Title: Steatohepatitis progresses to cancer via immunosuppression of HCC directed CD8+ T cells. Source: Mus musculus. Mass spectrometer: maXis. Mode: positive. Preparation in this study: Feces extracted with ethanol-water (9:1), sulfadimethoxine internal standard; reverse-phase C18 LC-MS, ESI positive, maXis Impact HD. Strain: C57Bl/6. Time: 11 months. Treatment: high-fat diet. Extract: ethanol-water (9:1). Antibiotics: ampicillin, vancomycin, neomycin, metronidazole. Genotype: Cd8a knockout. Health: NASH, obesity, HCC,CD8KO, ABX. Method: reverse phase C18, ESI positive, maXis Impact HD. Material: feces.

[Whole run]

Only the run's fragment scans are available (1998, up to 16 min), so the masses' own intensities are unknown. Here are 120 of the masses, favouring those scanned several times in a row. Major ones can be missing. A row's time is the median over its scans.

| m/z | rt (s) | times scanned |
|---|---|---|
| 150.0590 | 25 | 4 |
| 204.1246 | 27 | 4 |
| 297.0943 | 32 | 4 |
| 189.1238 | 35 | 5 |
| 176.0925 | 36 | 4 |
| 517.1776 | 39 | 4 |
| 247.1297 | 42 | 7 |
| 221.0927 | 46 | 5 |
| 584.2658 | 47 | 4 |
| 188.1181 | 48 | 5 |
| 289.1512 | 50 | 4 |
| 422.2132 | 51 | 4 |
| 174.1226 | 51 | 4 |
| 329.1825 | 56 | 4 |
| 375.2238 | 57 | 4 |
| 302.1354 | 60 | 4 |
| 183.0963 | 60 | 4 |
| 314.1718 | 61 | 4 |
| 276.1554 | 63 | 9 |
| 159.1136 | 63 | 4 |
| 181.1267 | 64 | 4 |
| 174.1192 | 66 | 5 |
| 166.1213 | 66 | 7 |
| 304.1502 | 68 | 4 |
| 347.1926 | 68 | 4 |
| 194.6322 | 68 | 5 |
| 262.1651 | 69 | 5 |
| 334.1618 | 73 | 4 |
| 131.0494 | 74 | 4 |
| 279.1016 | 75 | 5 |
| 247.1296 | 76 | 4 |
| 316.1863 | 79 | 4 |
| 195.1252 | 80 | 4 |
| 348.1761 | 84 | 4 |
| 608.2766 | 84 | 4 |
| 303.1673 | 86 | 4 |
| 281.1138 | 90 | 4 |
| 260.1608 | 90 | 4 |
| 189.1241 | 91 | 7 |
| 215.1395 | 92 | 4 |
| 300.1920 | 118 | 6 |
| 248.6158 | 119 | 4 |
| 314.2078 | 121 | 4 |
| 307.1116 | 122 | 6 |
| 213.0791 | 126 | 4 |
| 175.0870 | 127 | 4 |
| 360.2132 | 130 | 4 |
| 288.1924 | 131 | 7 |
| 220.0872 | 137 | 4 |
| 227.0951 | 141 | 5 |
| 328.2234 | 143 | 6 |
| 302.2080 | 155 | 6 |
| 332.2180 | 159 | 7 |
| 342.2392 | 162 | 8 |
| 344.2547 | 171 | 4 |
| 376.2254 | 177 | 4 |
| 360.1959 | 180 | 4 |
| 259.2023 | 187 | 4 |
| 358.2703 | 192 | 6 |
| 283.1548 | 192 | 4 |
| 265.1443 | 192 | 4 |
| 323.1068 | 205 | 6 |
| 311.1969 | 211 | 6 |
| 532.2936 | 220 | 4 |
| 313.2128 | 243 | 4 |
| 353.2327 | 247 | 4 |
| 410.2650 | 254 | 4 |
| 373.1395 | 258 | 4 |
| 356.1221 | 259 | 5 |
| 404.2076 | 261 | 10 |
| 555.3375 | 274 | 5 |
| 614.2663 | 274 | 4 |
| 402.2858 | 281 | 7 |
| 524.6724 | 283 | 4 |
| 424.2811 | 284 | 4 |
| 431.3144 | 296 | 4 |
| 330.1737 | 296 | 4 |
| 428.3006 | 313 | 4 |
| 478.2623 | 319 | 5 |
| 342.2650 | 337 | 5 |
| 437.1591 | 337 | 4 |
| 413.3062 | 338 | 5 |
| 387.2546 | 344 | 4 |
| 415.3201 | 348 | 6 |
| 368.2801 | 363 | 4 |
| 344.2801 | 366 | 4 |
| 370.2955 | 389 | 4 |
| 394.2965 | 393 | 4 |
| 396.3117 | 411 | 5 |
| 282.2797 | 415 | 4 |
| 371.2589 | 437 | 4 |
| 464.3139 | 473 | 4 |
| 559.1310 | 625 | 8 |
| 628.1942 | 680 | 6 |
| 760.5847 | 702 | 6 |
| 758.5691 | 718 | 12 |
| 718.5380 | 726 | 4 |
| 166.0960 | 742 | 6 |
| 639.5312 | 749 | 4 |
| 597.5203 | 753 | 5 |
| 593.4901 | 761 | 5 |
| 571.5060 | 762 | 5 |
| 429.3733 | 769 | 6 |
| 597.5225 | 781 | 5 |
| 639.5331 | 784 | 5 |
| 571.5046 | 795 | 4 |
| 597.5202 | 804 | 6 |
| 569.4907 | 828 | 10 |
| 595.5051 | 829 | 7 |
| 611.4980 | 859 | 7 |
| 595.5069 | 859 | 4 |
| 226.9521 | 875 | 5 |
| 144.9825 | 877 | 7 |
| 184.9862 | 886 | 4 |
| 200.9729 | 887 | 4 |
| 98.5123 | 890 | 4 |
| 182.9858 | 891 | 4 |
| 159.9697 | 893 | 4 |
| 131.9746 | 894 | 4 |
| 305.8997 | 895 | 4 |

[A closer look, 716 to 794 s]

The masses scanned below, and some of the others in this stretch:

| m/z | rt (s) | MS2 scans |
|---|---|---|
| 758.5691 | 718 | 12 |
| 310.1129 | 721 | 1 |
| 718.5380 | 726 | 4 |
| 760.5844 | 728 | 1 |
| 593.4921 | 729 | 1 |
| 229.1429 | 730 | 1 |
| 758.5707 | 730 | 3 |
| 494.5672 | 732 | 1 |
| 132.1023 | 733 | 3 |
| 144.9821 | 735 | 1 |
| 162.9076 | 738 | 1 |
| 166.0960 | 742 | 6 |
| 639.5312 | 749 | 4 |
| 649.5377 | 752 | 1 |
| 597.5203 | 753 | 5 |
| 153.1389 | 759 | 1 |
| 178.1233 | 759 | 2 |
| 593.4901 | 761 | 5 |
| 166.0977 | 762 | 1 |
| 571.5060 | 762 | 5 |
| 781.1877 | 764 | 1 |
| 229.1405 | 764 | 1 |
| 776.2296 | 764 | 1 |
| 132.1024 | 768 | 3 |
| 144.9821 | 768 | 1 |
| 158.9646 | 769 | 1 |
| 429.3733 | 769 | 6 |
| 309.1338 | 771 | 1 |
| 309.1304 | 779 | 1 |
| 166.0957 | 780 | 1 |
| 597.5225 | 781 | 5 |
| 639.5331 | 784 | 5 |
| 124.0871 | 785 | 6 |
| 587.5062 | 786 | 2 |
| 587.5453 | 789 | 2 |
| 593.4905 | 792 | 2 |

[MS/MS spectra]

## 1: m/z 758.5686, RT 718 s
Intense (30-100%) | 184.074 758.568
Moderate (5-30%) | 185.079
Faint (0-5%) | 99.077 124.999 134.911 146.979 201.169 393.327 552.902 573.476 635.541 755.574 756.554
Lipid: PC 34:2 (C42H80NO8P, [M+H]+).

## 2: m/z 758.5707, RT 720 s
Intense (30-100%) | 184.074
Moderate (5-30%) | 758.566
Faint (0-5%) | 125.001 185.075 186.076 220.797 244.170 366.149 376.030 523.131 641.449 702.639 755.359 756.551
Fragments are those of a phosphatidylcholine. Mass fits PC 34:2, C42H80NO8P, as [M+H]+.

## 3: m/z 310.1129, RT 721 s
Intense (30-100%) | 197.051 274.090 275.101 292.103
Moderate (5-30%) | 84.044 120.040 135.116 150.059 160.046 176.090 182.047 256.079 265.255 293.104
C11H20NO9+; most likely C11H19NO9 as [M+H]+. No structure assigned. Confidence 0.91.
Peak formulas, by exact mass: 292.103 = C11H18NO8+ loss of H2O; 274.090 = C11H16NO7+ loss of 2 H2O; 182.047 = C8H8NO4+; 176.090 = C7H14NO4+ loss of C4H6O5; 135.116 = C10H15+ loss of CH5NO9; 84.044 = C4H6NO+
Chance of each structure for C11H19NO9 [M+H]+: Aceneuramic acid, CC(=O)NC(C(O)CC(=O)C(=O)O)C(O)C(O)C(O)CO: 0.25; N-acetylneuraminate, CC(=O)NC1C(O)CC(O)(C(=O)O)OC1C(O)C(O)CO: 0.09; CC(=O)NC(C(O)C(O)CO)C1OC(O)(C(=O)O)CC1O: 0.08; CC(=O)NC1C(O)CC2(OC1C(O)C(O)CO)OC2(O)O: 0.05; not listed: 0.53

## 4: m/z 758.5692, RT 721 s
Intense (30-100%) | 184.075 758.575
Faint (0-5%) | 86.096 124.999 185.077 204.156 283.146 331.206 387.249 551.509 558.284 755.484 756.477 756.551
phosphatidylcholine; PC 34:2; C42H80NO8P; [M+H]+.

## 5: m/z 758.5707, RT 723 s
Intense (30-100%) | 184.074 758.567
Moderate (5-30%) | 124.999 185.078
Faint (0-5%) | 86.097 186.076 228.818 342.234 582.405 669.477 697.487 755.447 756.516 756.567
Lipid: PC 34:2 (C42H80NO8P, [M+H]+). Only the total of carbons and double bonds is known.
Peak formulas, by exact mass: 758.567 = C42H81NO8P+ (precursor); 124.999 = C2H6O4P+

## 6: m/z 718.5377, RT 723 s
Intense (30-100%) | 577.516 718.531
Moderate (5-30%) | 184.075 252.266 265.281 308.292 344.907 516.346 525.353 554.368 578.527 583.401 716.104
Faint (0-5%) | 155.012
Composition C39H77NO8P+; not identified further. Confidence 1.00. Class: Glycerophospholipids.
Peak formulas, by exact mass: 718.531 = C39H77NO8P+ (precursor); 578.527 = C33H73NO4P+ loss of C6H4O4; 577.516 = C37H69O4+ loss of C2H8NO4P; 525.353 = C26H54O8P+ loss of C13H23N; 516.346 = C27H51NO6P+; 308.292 = C20H38NO+; 252.266 = C17H34N+

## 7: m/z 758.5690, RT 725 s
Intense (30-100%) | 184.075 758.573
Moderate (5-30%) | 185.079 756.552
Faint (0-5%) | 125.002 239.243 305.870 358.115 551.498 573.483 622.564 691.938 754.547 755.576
PC 34:2, C42H80NO8P, [M+H]+; phosphatidylcholine by its class-specific fragments.

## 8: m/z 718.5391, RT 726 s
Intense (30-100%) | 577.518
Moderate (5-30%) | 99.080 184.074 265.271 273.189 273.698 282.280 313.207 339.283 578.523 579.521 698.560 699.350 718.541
Composition C39H77NO8P+; not identified further. Confidence 1.00. Class: Glycerophospholipids.
Peak formulas, by exact mass: 718.541 = C39H77NO8P+ (precursor); 577.518 = C37H69O4+ loss of C2H8NO4P; 282.280 = C18H36NO+; 99.080 = C6H11O+

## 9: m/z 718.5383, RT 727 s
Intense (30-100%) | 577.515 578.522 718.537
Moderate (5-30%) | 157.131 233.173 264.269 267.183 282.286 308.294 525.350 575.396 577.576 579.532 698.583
[M+H]+ of PE 34:1, C39H76NO8P (rule-based lipid annotation).
Peak formulas, by exact mass: 718.537 = C39H77NO8P+ (precursor); 578.522 = C33H73NO4P+ loss of C6H4O4; 577.515 = C37H69O4+ loss of C2H8NO4P; 525.350 = C26H54O8P+ loss of C13H23N; 308.294 = C20H38NO+; 264.269 = C18H34N+; 233.173 = C12H25O4+

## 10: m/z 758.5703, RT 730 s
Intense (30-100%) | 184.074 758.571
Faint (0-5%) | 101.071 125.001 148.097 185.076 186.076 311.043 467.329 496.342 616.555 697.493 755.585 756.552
phosphatidylcholine; PC 34:2; C42H80NO8P; [M+H]+. Only the total of carbons and double bonds is known.

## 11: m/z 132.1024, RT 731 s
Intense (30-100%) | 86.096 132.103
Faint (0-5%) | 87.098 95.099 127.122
C6H14NO2+; most likely C6H13NO2 as [M+H]+. No structure assigned. Confidence 0.92.
Peak formulas, by exact mass: 132.103 = C6H14NO2+ (precursor); 86.096 = C5H12N+ loss of CH2O2
Chance of each structure for C6H13NO2 [M+H]+: Leucine, CC(C)CC(N)C(=O)O: 0.34; not listed: 0.66

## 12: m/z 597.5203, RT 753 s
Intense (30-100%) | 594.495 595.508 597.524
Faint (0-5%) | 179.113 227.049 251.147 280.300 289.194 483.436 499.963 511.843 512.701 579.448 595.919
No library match. Tentative formulas, best first: C35H69N2O5+ 0.11.

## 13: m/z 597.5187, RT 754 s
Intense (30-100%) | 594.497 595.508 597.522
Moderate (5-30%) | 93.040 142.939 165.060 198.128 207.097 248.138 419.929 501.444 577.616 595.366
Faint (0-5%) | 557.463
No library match. Tentative formulas, best first: C35H69N2O5+ 0.09.

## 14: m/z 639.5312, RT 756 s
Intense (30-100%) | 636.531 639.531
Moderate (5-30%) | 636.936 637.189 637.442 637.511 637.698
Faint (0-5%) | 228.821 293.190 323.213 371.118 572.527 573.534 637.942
Tentative composition C40H72NaO4+. Another ion of the same compound would help confirm this.

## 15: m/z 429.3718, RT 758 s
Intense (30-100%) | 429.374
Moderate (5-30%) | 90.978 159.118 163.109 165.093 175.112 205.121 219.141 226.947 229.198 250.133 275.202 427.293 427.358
Tentative composition C29H49O2+.

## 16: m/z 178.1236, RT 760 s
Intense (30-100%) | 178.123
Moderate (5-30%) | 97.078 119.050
Composition C11H16NO+; not identified further. This scan alone may not settle the call. Confidence 0.97.
Peak formulas, by exact mass: 178.123 = C11H16NO+ (precursor); 119.050 = C8H7O+ loss of C3H9N

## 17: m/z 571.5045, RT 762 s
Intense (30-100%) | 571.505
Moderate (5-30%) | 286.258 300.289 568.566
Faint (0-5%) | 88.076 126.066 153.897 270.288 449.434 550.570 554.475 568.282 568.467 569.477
The ion at 286.258 would be the monomer if this is a proton-bound dimer. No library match. No formula scored well. Losses from the precursor: NH3 to 554.475. By mass alone: 88.076 C4H10NO+.

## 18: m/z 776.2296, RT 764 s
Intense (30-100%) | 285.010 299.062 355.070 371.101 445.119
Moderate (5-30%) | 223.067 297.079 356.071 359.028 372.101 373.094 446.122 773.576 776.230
Likely siloxane background ion. Confidence 0.95.

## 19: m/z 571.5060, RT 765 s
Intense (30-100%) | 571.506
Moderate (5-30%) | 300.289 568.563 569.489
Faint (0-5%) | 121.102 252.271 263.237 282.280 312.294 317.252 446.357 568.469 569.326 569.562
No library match. No formula scored well. By mass alone: 121.102 C9H13+.

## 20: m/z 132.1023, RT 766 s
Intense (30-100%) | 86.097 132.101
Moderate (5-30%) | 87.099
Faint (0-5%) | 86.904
C6H14NO2+; most likely C6H13NO2 as [M+H]+. No structure assigned. Confidence 0.87. Class: Carboxylic acids and derivatives.
Peak formulas, by exact mass: 132.101 = C6H14NO2+ (precursor); 86.097 = C5H12N+ loss of CH2O2

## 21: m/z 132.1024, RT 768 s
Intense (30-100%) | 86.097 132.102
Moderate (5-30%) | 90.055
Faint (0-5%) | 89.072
C6H14NO2+; most likely C6H13NO2 as [M+H]+. No structure assigned. Confidence 0.90. Class: Carboxylic acids and derivatives.
Peak formulas, by exact mass: 132.102 = C6H14NO2+ (precursor); 90.055 = C3H8NO2+ loss of C3H6; 86.097 = C5H12N+ loss of CH2O2
Chance of each structure for C6H13NO2 [M+H]+: Isoleucine, CCC(C)C(N)C(=O)O: 0.34; Leucine, CC(C)CC(N)C(=O)O: 0.05; not listed: 0.61

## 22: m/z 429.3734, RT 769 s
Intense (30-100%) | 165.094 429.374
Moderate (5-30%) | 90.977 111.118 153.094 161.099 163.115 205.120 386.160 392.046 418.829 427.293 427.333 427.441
Tentative composition C29H49O2+.

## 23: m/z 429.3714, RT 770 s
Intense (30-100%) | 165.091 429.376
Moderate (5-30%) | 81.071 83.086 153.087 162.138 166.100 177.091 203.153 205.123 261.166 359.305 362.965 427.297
Composition C29H49O2+; not identified further.

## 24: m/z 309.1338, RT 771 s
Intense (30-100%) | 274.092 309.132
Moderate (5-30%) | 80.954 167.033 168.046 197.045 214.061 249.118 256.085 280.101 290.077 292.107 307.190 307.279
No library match. No formula scored well. Losses from the precursor: NH3 to 292.107.

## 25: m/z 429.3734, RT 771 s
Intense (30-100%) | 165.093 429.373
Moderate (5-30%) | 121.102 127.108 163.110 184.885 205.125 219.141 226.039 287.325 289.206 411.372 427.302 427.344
Tentative composition C29H49O2+. Some main peaks are unassigned, so the spectrum may be mixed.

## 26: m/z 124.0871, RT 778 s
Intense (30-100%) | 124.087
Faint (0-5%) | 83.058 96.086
Composition C6H10N3+; not identified further. This scan alone may not settle the call.

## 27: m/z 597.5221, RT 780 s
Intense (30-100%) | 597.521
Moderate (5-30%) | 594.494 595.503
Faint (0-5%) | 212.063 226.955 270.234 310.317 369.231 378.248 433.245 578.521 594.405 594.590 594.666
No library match. Tentative formulas, best first: C35H69N2O5+ 0.09.

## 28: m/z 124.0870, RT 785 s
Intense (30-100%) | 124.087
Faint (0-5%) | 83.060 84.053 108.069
Composition C6H10N3+; not identified further. Confidence 1.00.
Peak formulas, by exact mass: 124.087 = C6H10N3+ (precursor); 83.060 = C4H7N2+ loss of C2H3N

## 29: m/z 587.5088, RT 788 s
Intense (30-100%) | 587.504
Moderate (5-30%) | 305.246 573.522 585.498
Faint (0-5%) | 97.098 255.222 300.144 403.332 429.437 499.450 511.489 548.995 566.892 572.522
Tentative composition C38H67O4+. This scan alone may not settle the call.

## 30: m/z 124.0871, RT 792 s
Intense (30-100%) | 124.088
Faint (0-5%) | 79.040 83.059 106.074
Composition C6H10N3+; not identified further. Confidence 0.97.
Peak formulas, by exact mass: 124.088 = C6H10N3+ (precursor); 83.059 = C4H7N2+ loss of C2H3N

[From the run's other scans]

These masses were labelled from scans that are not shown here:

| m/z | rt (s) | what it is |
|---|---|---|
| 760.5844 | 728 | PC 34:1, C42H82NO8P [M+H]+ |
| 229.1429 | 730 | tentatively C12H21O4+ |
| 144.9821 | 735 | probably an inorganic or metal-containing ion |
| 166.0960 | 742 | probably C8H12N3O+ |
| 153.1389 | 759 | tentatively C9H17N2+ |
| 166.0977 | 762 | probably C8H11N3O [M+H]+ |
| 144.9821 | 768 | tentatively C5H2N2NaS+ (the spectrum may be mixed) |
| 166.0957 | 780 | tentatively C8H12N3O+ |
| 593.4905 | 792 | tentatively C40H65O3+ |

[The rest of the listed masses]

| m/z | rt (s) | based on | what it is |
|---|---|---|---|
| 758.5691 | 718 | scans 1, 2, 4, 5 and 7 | PC 34:2, C42H80NO8P [M+H]+ |
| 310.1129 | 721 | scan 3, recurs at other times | probably C11H19NO9 [M+H]+ (perhaps background, or a peak's tail) |
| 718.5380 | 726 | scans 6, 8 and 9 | PE 34:1, C39H76NO8P [M+H]+ |
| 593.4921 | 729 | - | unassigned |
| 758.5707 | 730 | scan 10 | PC 34:2, C42H80NO8P [M+H]+ |
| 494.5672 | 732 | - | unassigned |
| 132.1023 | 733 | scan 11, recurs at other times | probably C6H13NO2 [M+H]+ (perhaps background, or a peak's tail) |
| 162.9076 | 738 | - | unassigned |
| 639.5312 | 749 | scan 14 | tentatively C40H72NaO4+ |
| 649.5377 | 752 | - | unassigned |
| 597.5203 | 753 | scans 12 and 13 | unassigned |
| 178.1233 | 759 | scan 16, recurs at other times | probably C11H16NO+ (perhaps background, or a peak's tail) |
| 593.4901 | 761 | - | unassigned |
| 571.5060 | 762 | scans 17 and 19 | unassigned |
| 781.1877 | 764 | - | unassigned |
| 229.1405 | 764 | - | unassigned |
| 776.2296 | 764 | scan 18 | probably a siloxane background ion |
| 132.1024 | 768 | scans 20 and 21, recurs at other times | probably C6H13NO2 [M+H]+ (perhaps background, or a peak's tail) |
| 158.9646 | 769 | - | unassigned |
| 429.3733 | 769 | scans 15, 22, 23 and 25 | tentatively C29H49O2+ |
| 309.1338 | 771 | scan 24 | unassigned |
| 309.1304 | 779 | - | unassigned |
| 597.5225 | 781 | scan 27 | unassigned |
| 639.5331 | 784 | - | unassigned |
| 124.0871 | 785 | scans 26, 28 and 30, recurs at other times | probably C6H10N3+ (perhaps background, or a peak's tail) |
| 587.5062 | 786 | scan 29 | tentatively C38H67O4+ |
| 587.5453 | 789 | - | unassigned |